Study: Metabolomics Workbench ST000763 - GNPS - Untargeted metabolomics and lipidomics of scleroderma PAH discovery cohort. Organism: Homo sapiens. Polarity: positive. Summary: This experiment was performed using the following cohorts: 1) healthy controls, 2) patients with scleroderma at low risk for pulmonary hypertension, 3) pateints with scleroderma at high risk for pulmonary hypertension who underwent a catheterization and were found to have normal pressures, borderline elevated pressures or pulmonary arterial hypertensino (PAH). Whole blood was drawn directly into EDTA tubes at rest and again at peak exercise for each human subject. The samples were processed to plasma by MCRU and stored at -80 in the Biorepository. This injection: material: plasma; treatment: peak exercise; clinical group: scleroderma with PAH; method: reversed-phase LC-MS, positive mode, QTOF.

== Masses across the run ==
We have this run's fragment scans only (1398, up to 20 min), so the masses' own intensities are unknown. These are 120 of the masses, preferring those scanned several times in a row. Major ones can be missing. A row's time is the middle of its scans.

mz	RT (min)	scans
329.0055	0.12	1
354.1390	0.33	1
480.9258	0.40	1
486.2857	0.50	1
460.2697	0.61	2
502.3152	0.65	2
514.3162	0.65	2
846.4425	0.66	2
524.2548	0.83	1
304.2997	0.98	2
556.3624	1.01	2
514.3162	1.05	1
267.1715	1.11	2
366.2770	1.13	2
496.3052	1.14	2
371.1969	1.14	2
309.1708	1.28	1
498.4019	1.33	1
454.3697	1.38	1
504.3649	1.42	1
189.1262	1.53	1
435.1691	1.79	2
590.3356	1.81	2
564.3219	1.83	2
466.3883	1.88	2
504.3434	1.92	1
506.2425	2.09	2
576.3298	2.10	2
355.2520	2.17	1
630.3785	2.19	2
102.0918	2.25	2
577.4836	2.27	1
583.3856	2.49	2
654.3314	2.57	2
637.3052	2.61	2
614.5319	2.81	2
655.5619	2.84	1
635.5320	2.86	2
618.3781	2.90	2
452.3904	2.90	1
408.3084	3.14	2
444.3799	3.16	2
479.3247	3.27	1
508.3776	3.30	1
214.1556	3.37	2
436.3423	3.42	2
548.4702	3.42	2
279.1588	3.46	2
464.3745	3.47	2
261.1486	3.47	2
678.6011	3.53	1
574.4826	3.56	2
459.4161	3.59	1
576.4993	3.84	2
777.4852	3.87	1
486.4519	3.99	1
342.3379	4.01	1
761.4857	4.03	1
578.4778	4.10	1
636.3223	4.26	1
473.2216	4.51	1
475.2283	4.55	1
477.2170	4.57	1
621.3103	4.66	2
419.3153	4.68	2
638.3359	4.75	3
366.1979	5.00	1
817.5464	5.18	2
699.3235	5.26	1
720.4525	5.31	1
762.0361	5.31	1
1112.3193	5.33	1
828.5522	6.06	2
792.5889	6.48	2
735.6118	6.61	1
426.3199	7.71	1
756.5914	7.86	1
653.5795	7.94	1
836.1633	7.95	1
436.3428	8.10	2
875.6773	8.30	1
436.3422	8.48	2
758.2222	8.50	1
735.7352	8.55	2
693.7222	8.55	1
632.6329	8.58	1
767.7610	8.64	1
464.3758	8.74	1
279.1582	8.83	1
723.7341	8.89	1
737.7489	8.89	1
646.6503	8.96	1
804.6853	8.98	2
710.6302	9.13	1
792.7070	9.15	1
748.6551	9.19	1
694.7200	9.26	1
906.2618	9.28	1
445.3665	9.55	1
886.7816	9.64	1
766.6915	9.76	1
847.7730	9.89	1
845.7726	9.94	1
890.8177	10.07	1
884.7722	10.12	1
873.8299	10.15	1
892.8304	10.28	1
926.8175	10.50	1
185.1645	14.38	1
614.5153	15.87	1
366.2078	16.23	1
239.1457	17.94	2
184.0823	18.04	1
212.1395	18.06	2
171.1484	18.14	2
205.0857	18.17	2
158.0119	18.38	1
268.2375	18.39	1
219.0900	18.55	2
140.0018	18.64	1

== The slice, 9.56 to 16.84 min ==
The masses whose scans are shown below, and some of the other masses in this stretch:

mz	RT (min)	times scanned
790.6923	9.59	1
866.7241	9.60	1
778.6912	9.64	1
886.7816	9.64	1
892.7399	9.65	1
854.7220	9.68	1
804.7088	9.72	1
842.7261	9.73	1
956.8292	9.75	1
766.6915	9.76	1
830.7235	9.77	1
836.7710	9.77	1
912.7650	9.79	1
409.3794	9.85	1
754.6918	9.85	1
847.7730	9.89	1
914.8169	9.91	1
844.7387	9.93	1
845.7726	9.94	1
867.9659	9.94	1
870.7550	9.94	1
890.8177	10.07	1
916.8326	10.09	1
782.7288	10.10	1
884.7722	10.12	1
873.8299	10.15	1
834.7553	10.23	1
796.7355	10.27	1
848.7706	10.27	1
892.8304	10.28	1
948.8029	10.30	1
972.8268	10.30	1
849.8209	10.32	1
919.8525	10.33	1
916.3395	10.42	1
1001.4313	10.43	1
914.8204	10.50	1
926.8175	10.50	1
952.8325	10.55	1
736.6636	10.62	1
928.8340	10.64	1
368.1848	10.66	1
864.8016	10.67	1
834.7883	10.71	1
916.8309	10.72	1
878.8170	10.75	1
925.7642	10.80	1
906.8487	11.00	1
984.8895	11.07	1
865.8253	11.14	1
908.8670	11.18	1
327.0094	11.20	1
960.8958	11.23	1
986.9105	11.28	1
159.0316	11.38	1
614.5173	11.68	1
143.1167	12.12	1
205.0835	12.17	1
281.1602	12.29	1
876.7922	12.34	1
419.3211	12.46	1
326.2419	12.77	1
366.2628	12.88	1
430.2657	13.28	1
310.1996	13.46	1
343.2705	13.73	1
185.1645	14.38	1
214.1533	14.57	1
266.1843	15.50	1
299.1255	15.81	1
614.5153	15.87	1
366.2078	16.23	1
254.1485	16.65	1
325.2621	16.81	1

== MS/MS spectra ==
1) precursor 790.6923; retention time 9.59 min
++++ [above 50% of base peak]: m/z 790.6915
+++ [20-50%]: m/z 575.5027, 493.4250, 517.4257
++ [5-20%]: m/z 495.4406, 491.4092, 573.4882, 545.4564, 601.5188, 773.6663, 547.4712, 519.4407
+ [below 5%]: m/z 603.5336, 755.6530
[M+NH4]+ of TG 46:3, C49H88O6 (rule-based lipid annotation).
Assigned peaks: 790.6915 = C49H92NO6+ precursor; 773.6663 = C49H89O6+ loss of NH3; 755.6530 = C49H87O5+ loss of H2O + NH3; 603.5336 = C39H71O4+ loss of C10H21NO2; 601.5188 = C39H69O4+ loss of C10H23NO2; 575.5027 = C37H67O4+; 573.4882 = C37H65O4+; 547.4712 = C35H63O4+; 545.4564 = C35H61O4+; 519.4407 = C33H59O4+; 517.4257 = C33H57O4+; 495.4406 = C31H59O4+; 493.4250 = C31H57O4+; 491.4092 = C31H55O4+

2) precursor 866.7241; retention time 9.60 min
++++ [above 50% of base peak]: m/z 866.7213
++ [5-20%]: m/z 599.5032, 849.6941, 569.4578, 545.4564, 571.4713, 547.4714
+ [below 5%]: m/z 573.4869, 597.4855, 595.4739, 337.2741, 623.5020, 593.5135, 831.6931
[M+NH4]+ of TG 52:7, C55H92O6 (rule-based lipid annotation).
Assigned peaks: 866.7213 = C55H96NO6+ precursor; 849.6941 = C55H93O6+ loss of NH3; 623.5020 = C41H67O4+; 599.5032 = C39H67O4+; 597.4855 = C39H65O4+; 595.4739 = C39H63O4+; 593.5135 = C37H69O5+; 573.4869 = C37H65O4+; 571.4713 = C37H63O4+; 569.4578 = C37H61O4+; 547.4714 = C35H63O4+; 545.4564 = C35H61O4+; 337.2741 = C21H37O3+

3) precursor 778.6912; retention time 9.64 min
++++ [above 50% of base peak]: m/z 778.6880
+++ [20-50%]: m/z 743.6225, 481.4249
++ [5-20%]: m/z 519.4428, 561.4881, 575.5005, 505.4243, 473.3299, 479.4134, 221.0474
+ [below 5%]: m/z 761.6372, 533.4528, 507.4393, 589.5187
Level 3: TG 45:2 | C48H88O6 | [M+NH4]+.
Assigned peaks: 778.6880 = C48H92NO6+ precursor; 589.5187 = C38H69O4+ loss of C10H23NO2; 561.4881 = C36H65O4+; 519.4428 = C33H59O4+; 507.4393 = C32H59O4+; 505.4243 = C32H57O4+; 481.4249 = C30H57O4+

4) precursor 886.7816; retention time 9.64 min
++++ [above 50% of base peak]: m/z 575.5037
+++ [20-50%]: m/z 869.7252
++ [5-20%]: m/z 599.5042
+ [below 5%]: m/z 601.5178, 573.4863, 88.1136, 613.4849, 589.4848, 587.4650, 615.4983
Lipid: TG 53:4 (C56H100O6, [M+NH4]+).
Assigned peaks: 601.5178 = C39H69O4+; 599.5042 = C39H67O4+; 575.5037 = C37H67O4+; 573.4863 = C37H65O4+

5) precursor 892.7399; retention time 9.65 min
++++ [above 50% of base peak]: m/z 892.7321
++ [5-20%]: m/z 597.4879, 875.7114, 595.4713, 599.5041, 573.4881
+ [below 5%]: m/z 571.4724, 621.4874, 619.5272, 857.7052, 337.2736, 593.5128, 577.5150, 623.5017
triacylglycerol; TG 54:8; C57H94O6; [M+NH4]+.
Assigned peaks: 892.7321 = C57H98NO6+ precursor; 875.7114 = C57H95O6+ loss of NH3; 857.7052 = C57H93O5+ loss of H2O + NH3; 623.5017 = C41H67O4+; 621.4874 = C41H65O4+; 599.5041 = C39H67O4+; 597.4879 = C39H65O4+; 595.4713 = C39H63O4+; 593.5128 = C37H69O5+; 573.4881 = C37H65O4+; 571.4724 = C37H63O4+; 337.2736 = C21H37O3+

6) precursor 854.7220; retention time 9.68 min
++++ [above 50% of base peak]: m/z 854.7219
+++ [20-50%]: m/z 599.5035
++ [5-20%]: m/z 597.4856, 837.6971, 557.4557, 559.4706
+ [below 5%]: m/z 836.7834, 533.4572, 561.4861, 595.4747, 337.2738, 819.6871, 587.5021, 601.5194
triacylglycerol; TG 51:6; C54H92O6; [M+NH4]+.
Assigned peaks: 854.7219 = C54H96NO6+ precursor; 837.6971 = C54H93O6+ loss of NH3; 819.6871 = C54H91O5+ loss of H2O + NH3; 601.5194 = C39H69O4+; 599.5035 = C39H67O4+; 597.4856 = C39H65O4+; 595.4747 = C39H63O4+; 587.5021 = C38H67O4+; 561.4861 = C36H65O4+; 559.4706 = C36H63O4+; 557.4557 = C36H61O4+; 533.4572 = C34H61O4+; 337.2738 = C21H37O3+

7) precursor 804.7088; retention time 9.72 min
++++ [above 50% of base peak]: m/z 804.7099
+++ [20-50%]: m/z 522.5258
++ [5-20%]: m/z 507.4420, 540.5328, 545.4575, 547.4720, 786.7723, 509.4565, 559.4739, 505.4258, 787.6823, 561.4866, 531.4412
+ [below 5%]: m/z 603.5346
The ion is C50H94NO6+. Class: Glycerolipids.
Assigned peaks: 804.7099 = C50H94NO6+ precursor; 787.6823 = C50H91O6+ loss of NH3; 603.5346 = C39H71O4+; 561.4866 = C36H65O4+; 559.4739 = C36H63O4+; 547.4720 = C35H63O4+; 545.4575 = C35H61O4+; 531.4412 = C34H59O4+; 522.5258 = C34H68NO2+; 509.4565 = C32H61O4+; 507.4420 = C32H59O4+; 505.4258 = C32H57O4+

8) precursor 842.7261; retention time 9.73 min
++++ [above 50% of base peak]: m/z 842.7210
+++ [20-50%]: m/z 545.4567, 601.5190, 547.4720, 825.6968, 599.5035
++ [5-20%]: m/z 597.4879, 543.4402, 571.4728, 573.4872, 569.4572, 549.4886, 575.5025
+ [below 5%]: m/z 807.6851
[M+NH4]+ of TG 50:5, C53H92O6 (rule-based lipid annotation). Sum composition; the individual chains are not resolved.
Assigned peaks: 842.7210 = C53H96NO6+ precursor; 825.6968 = C53H93O6+ loss of NH3; 807.6851 = C53H91O5+ loss of H2O + NH3; 601.5190 = C39H69O4+; 599.5035 = C39H67O4+; 597.4879 = C39H65O4+; 575.5025 = C37H67O4+; 573.4872 = C37H65O4+; 571.4728 = C37H63O4+; 569.4572 = C37H61O4+; 549.4886 = C35H65O4+; 547.4720 = C35H63O4+; 545.4567 = C35H61O4+; 543.4402 = C35H59O4+

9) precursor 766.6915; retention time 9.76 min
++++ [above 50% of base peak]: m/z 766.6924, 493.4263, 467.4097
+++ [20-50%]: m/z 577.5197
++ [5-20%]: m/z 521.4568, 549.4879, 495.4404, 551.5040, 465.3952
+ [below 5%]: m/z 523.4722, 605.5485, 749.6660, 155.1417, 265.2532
triacylglycerol; TG 44:1; C47H88O6; [M+NH4]+.
Assigned peaks: 766.6924 = C47H92NO6+ precursor; 605.5485 = C39H73O4+ loss of C8H19NO2; 577.5197 = C37H69O4+ loss of C10H23NO2; 551.5040 = C35H67O4+; 549.4879 = C35H65O4+; 523.4722 = C33H63O4+; 521.4568 = C33H61O4+; 495.4404 = C31H59O4+; 493.4263 = C31H57O4+; 467.4097 = C29H55O4+; 465.3952 = C29H53O4+

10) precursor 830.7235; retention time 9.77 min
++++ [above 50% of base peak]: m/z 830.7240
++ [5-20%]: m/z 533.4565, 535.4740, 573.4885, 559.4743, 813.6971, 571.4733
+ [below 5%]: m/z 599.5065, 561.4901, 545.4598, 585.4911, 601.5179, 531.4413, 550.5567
[M+NH4]+ of TG 49:4, C52H92O6 (rule-based lipid annotation).
Assigned peaks: 830.7240 = C52H96NO6+ precursor; 813.6971 = C52H93O6+ loss of NH3; 601.5179 = C39H69O4+; 599.5065 = C39H67O4+; 585.4911 = C38H65O4+; 573.4885 = C37H65O4+; 571.4733 = C37H63O4+; 561.4901 = C36H65O4+; 559.4743 = C36H63O4+; 550.5567 = C36H72NO2+; 545.4598 = C35H61O4+; 535.4740 = C34H63O4+; 533.4565 = C34H61O4+; 531.4413 = C34H59O4+

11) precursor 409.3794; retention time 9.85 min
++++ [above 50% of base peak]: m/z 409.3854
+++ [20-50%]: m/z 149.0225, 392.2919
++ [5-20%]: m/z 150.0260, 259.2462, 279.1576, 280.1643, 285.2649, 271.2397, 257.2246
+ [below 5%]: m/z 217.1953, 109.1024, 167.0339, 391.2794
No confident formula. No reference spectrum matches.

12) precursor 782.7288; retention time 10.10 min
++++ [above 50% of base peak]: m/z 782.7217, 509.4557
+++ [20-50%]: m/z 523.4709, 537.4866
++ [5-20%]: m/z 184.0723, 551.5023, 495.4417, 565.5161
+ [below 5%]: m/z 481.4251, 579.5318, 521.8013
Tentative composition C48H96NO6+.
Assigned peaks: 782.7217 = C48H96NO6+ precursor; 551.5023 = C35H67O4+; 537.4866 = C34H65O4+; 523.4709 = C33H63O4+; 509.4557 = C32H61O4+; 495.4417 = C31H59O4+; 481.4251 = C30H57O4+

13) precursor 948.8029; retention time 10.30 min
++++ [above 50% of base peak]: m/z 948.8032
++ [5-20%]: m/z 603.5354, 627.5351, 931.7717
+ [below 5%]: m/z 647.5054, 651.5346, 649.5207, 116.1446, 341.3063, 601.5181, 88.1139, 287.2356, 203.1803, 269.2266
The ion is C61H106NO6+.
Assigned peaks: 948.8032 = C61H106NO6+ precursor; 931.7717 = C61H103O6+ loss of NH3; 651.5346 = C43H71O4+; 649.5207 = C43H69O4+; 647.5054 = C43H67O4+; 627.5351 = C41H71O4+; 603.5354 = C39H71O4+; 601.5181 = C39H69O4+; 341.3063 = C21H41O3+; 269.2266 = C20H29+; 203.1803 = C15H23+

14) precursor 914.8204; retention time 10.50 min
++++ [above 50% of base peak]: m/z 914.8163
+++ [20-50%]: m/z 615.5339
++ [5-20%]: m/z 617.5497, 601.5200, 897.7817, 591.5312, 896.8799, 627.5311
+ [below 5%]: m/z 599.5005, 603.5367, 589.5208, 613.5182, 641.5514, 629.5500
The ion is C58H108NO6+.
Assigned peaks: 914.8163 = C58H108NO6+ precursor; 641.5514 = C42H73O4+; 629.5500 = C41H73O4+; 617.5497 = C40H73O4+; 615.5339 = C40H71O4+; 613.5182 = C40H69O4+; 603.5367 = C39H71O4+; 601.5200 = C39H69O4+; 589.5208 = C38H69O4+

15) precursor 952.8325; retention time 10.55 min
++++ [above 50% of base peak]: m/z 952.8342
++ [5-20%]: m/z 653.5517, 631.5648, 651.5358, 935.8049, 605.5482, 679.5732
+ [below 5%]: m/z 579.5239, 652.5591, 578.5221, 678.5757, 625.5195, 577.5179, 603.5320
The ion is C61H110NO6+.
Assigned peaks: 952.8342 = C61H110NO6+ precursor; 935.8049 = C61H107O6+ loss of NH3; 679.5732 = C41H77NO6+•; 653.5517 = C43H73O4+; 651.5358 = C43H71O4+; 631.5648 = C41H75O4+; 625.5195 = C41H69O4+; 605.5482 = C39H73O4+; 577.5179 = C37H69O4+

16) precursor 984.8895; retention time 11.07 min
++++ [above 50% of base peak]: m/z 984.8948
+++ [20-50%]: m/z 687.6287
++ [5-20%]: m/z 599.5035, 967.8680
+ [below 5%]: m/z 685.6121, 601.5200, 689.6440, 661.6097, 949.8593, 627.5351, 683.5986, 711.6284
Likely formula C63H114O6 ([M+NH4]+, ion C63H118NO6+).
Assigned peaks: 984.8948 = C63H118NO6+ precursor; 967.8680 = C63H115O6+ loss of NH3; 689.6440 = C45H85O4+; 687.6287 = C45H83O4+; 685.6121 = C45H81O4+; 601.5200 = C39H69O4+; 599.5035 = C39H67O4+

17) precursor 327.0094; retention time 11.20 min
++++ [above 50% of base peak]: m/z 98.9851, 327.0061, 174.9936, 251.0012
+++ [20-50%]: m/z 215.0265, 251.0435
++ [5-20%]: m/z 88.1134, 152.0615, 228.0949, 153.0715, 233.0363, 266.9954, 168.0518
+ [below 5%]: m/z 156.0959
Likely formula C9H18Cl3O4P ([M+H]+, ion C9H19Cl3O4P+).

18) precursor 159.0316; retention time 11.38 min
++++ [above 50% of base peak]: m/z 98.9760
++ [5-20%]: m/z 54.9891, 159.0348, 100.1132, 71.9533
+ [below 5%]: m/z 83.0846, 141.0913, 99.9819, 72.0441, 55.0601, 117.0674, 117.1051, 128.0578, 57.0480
Likely inorganic or metal-containing ion.

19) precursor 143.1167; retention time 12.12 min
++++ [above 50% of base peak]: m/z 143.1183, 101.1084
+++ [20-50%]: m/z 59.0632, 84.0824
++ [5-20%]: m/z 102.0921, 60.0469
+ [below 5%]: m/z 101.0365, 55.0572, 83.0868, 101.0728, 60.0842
By mass alone: 102.0921 C5H12NO+, 101.1084 C5H13N2+. No confident formula. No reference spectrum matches.

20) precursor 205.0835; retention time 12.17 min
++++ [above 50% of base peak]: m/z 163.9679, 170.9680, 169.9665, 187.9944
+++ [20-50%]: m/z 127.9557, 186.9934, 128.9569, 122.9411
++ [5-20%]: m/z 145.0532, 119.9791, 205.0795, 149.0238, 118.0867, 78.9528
By mass alone: 118.0867 C5H12NO2+. No confident formula. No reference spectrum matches.

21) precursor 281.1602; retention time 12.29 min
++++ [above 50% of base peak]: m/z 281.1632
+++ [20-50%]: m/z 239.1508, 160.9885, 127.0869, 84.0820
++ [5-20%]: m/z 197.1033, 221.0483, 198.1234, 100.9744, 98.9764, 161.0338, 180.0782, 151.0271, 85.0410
Mass differences fit C2H2O to 239.1508. No confident formula. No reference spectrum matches.

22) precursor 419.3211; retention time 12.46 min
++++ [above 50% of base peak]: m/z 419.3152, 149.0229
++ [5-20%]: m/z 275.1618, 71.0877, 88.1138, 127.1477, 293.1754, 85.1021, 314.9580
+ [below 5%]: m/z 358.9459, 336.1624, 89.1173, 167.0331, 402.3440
By mass alone: 127.1477 C9H19+, 85.1021 C6H13+. No confident formula. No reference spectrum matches.

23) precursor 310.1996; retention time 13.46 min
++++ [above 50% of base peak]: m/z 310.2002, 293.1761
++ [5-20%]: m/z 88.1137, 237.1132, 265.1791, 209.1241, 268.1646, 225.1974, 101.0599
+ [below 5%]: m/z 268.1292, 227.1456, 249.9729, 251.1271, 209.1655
Mass differences fit CH3NO to 265.1791. Tentative formulas, best first: C17H28NO4+ 0.48. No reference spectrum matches.

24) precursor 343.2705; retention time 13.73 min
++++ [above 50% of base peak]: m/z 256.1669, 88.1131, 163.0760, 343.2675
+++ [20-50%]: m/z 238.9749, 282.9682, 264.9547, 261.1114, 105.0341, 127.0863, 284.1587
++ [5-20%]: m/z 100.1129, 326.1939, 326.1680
By mass alone: 100.1129 C6H14N+, 88.1131 C5H14N+. Tentative formulas, best first: C17H35N4O3+ 0.26. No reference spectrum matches.

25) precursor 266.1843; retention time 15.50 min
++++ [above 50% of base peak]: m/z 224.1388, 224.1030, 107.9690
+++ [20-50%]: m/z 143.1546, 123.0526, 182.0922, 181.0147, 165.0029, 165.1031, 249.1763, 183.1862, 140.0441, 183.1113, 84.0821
Mass differences fit C3H6 to 224.1388. By mass alone: 143.1546 C8H19N2+. No confident formula. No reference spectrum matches.

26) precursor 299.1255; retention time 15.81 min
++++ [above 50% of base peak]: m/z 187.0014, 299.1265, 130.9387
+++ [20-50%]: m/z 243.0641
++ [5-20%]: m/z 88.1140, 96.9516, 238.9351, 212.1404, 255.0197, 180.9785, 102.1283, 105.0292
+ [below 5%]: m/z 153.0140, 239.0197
Mass differences fit C4H8 to 243.0641. By mass alone: 102.1283 C6H16N+. No confident formula. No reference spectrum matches.

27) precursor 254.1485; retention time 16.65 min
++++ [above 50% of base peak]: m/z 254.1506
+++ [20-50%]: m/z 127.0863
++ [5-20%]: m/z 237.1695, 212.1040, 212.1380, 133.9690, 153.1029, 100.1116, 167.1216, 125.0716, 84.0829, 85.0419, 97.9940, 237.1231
Mass differences fit NH3 to 237.1231, C2H2O to 212.1380. By mass alone: 100.1116 C6H14N+. No confident formula. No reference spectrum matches.

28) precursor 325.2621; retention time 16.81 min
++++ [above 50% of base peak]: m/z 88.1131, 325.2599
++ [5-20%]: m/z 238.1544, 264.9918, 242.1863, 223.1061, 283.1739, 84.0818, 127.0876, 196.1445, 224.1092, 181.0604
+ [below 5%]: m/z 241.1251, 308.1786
By mass alone: 127.0876 C6H11N2O+, 88.1131 C5H14N+, 84.0818 C5H10N+. No confident formula. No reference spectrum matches.

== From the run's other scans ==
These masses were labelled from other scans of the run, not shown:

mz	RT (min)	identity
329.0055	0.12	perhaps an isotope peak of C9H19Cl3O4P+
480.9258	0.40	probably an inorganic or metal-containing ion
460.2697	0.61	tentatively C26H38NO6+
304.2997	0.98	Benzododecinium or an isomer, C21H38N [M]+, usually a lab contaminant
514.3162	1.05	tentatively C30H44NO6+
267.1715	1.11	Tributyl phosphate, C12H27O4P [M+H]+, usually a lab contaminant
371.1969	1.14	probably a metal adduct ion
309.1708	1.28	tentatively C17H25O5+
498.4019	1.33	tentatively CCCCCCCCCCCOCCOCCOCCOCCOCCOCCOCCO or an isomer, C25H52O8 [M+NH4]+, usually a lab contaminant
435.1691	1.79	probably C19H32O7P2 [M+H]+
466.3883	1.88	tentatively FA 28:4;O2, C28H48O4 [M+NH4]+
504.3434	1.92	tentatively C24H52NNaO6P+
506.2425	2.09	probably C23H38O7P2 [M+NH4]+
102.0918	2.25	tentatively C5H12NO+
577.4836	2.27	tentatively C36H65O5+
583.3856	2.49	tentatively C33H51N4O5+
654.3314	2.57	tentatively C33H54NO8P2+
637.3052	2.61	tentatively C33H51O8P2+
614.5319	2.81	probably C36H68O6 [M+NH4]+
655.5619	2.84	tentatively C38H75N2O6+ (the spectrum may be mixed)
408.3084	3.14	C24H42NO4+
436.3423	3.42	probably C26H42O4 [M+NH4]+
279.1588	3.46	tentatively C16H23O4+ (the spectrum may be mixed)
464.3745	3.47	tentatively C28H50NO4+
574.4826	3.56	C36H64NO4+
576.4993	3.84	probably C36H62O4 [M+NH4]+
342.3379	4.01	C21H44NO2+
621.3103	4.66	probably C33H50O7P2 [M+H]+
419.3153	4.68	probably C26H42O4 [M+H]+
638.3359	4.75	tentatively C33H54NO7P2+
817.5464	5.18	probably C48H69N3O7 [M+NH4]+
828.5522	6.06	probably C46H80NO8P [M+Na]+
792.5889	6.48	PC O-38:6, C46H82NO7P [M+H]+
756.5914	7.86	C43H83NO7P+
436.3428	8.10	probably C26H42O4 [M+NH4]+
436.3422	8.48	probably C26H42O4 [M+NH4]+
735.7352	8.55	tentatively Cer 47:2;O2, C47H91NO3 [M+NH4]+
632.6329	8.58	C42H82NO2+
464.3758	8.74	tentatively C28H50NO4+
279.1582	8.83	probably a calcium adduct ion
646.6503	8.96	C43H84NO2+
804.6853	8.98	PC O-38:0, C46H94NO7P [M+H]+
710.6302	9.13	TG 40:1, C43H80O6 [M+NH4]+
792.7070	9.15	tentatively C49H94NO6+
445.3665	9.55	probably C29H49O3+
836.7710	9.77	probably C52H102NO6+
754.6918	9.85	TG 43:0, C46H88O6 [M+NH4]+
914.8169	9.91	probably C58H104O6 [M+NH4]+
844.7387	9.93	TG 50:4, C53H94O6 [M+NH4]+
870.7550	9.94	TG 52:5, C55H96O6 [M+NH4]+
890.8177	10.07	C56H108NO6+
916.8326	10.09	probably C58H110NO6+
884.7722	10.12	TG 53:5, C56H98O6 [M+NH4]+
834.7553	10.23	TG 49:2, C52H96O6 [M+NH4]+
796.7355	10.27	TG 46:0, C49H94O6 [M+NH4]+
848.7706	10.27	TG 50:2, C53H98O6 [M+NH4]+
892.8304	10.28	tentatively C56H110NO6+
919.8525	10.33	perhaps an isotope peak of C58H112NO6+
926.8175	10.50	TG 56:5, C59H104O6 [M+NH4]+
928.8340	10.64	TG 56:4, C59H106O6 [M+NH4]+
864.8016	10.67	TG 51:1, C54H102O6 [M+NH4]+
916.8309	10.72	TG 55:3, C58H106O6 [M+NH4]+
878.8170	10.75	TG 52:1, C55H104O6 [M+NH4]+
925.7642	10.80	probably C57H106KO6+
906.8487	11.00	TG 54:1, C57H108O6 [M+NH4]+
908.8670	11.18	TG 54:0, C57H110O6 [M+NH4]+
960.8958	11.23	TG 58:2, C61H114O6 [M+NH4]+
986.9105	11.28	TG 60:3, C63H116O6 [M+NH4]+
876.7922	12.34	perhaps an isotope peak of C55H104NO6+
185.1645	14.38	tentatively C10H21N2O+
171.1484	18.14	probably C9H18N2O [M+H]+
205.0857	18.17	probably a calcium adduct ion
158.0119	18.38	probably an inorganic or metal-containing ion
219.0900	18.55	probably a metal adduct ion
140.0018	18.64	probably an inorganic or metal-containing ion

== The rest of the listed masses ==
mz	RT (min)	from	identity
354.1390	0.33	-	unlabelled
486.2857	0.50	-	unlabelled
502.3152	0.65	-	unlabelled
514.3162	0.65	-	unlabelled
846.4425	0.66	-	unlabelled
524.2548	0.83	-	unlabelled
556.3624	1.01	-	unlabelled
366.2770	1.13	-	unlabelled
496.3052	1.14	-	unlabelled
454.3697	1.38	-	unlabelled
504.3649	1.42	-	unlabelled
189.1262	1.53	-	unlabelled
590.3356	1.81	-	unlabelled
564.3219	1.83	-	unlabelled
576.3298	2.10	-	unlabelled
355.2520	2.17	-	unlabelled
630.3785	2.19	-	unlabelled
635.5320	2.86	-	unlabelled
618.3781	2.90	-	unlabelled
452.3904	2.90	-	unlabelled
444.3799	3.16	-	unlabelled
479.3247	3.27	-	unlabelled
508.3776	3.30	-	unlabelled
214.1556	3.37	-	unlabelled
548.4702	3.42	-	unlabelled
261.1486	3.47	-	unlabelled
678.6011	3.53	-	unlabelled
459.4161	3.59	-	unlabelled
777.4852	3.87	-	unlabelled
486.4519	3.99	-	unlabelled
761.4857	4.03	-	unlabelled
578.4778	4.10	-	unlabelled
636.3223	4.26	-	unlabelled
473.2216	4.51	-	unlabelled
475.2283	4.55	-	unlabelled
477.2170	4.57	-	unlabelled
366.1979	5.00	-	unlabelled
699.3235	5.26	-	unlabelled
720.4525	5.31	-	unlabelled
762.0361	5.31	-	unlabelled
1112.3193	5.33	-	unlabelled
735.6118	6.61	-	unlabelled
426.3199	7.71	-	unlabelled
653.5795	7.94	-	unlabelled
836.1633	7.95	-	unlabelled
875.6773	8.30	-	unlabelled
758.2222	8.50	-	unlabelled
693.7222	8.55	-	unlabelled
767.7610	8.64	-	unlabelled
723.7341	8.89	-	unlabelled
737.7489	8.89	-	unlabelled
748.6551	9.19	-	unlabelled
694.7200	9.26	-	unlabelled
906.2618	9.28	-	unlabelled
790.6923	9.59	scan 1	TG 46:3, C49H88O6 [M+NH4]+
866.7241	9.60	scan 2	TG 52:7, C55H92O6 [M+NH4]+
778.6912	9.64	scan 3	TG 45:2, C48H88O6 [M+NH4]+
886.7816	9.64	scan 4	TG 53:4, C56H100O6 [M+NH4]+
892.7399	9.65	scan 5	TG 54:8, C57H94O6 [M+NH4]+
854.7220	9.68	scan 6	TG 51:6, C54H92O6 [M+NH4]+
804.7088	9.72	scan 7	C50H94NO6+
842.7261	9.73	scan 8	TG 50:5, C53H92O6 [M+NH4]+
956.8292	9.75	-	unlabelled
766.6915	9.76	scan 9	TG 44:1, C47H88O6 [M+NH4]+
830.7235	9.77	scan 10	TG 49:4, C52H92O6 [M+NH4]+
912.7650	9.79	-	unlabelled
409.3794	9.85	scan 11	unlabelled
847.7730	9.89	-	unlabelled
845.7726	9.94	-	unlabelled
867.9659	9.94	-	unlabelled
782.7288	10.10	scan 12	tentatively C48H96NO6+
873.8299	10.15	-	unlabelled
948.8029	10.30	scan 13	C61H106NO6+
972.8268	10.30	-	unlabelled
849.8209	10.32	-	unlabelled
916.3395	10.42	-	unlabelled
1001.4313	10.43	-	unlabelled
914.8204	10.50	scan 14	C58H108NO6+
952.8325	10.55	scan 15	C61H110NO6+
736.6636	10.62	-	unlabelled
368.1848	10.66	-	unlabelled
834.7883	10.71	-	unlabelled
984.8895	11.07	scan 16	probably C63H114O6 [M+NH4]+
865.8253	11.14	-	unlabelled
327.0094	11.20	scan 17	probably C9H18Cl3O4P [M+H]+
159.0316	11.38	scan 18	probably an inorganic or metal-containing ion
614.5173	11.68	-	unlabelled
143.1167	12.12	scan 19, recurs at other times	unlabelled (perhaps background, or a peak's tail)
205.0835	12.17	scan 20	unlabelled
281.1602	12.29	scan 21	unlabelled
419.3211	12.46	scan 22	unlabelled
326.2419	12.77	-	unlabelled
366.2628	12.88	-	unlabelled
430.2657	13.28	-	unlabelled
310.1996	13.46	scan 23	unlabelled
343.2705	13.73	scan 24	unlabelled
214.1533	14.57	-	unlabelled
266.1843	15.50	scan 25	unlabelled
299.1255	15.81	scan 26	unlabelled
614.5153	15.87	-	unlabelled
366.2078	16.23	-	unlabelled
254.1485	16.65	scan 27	unlabelled
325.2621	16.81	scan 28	unlabelled
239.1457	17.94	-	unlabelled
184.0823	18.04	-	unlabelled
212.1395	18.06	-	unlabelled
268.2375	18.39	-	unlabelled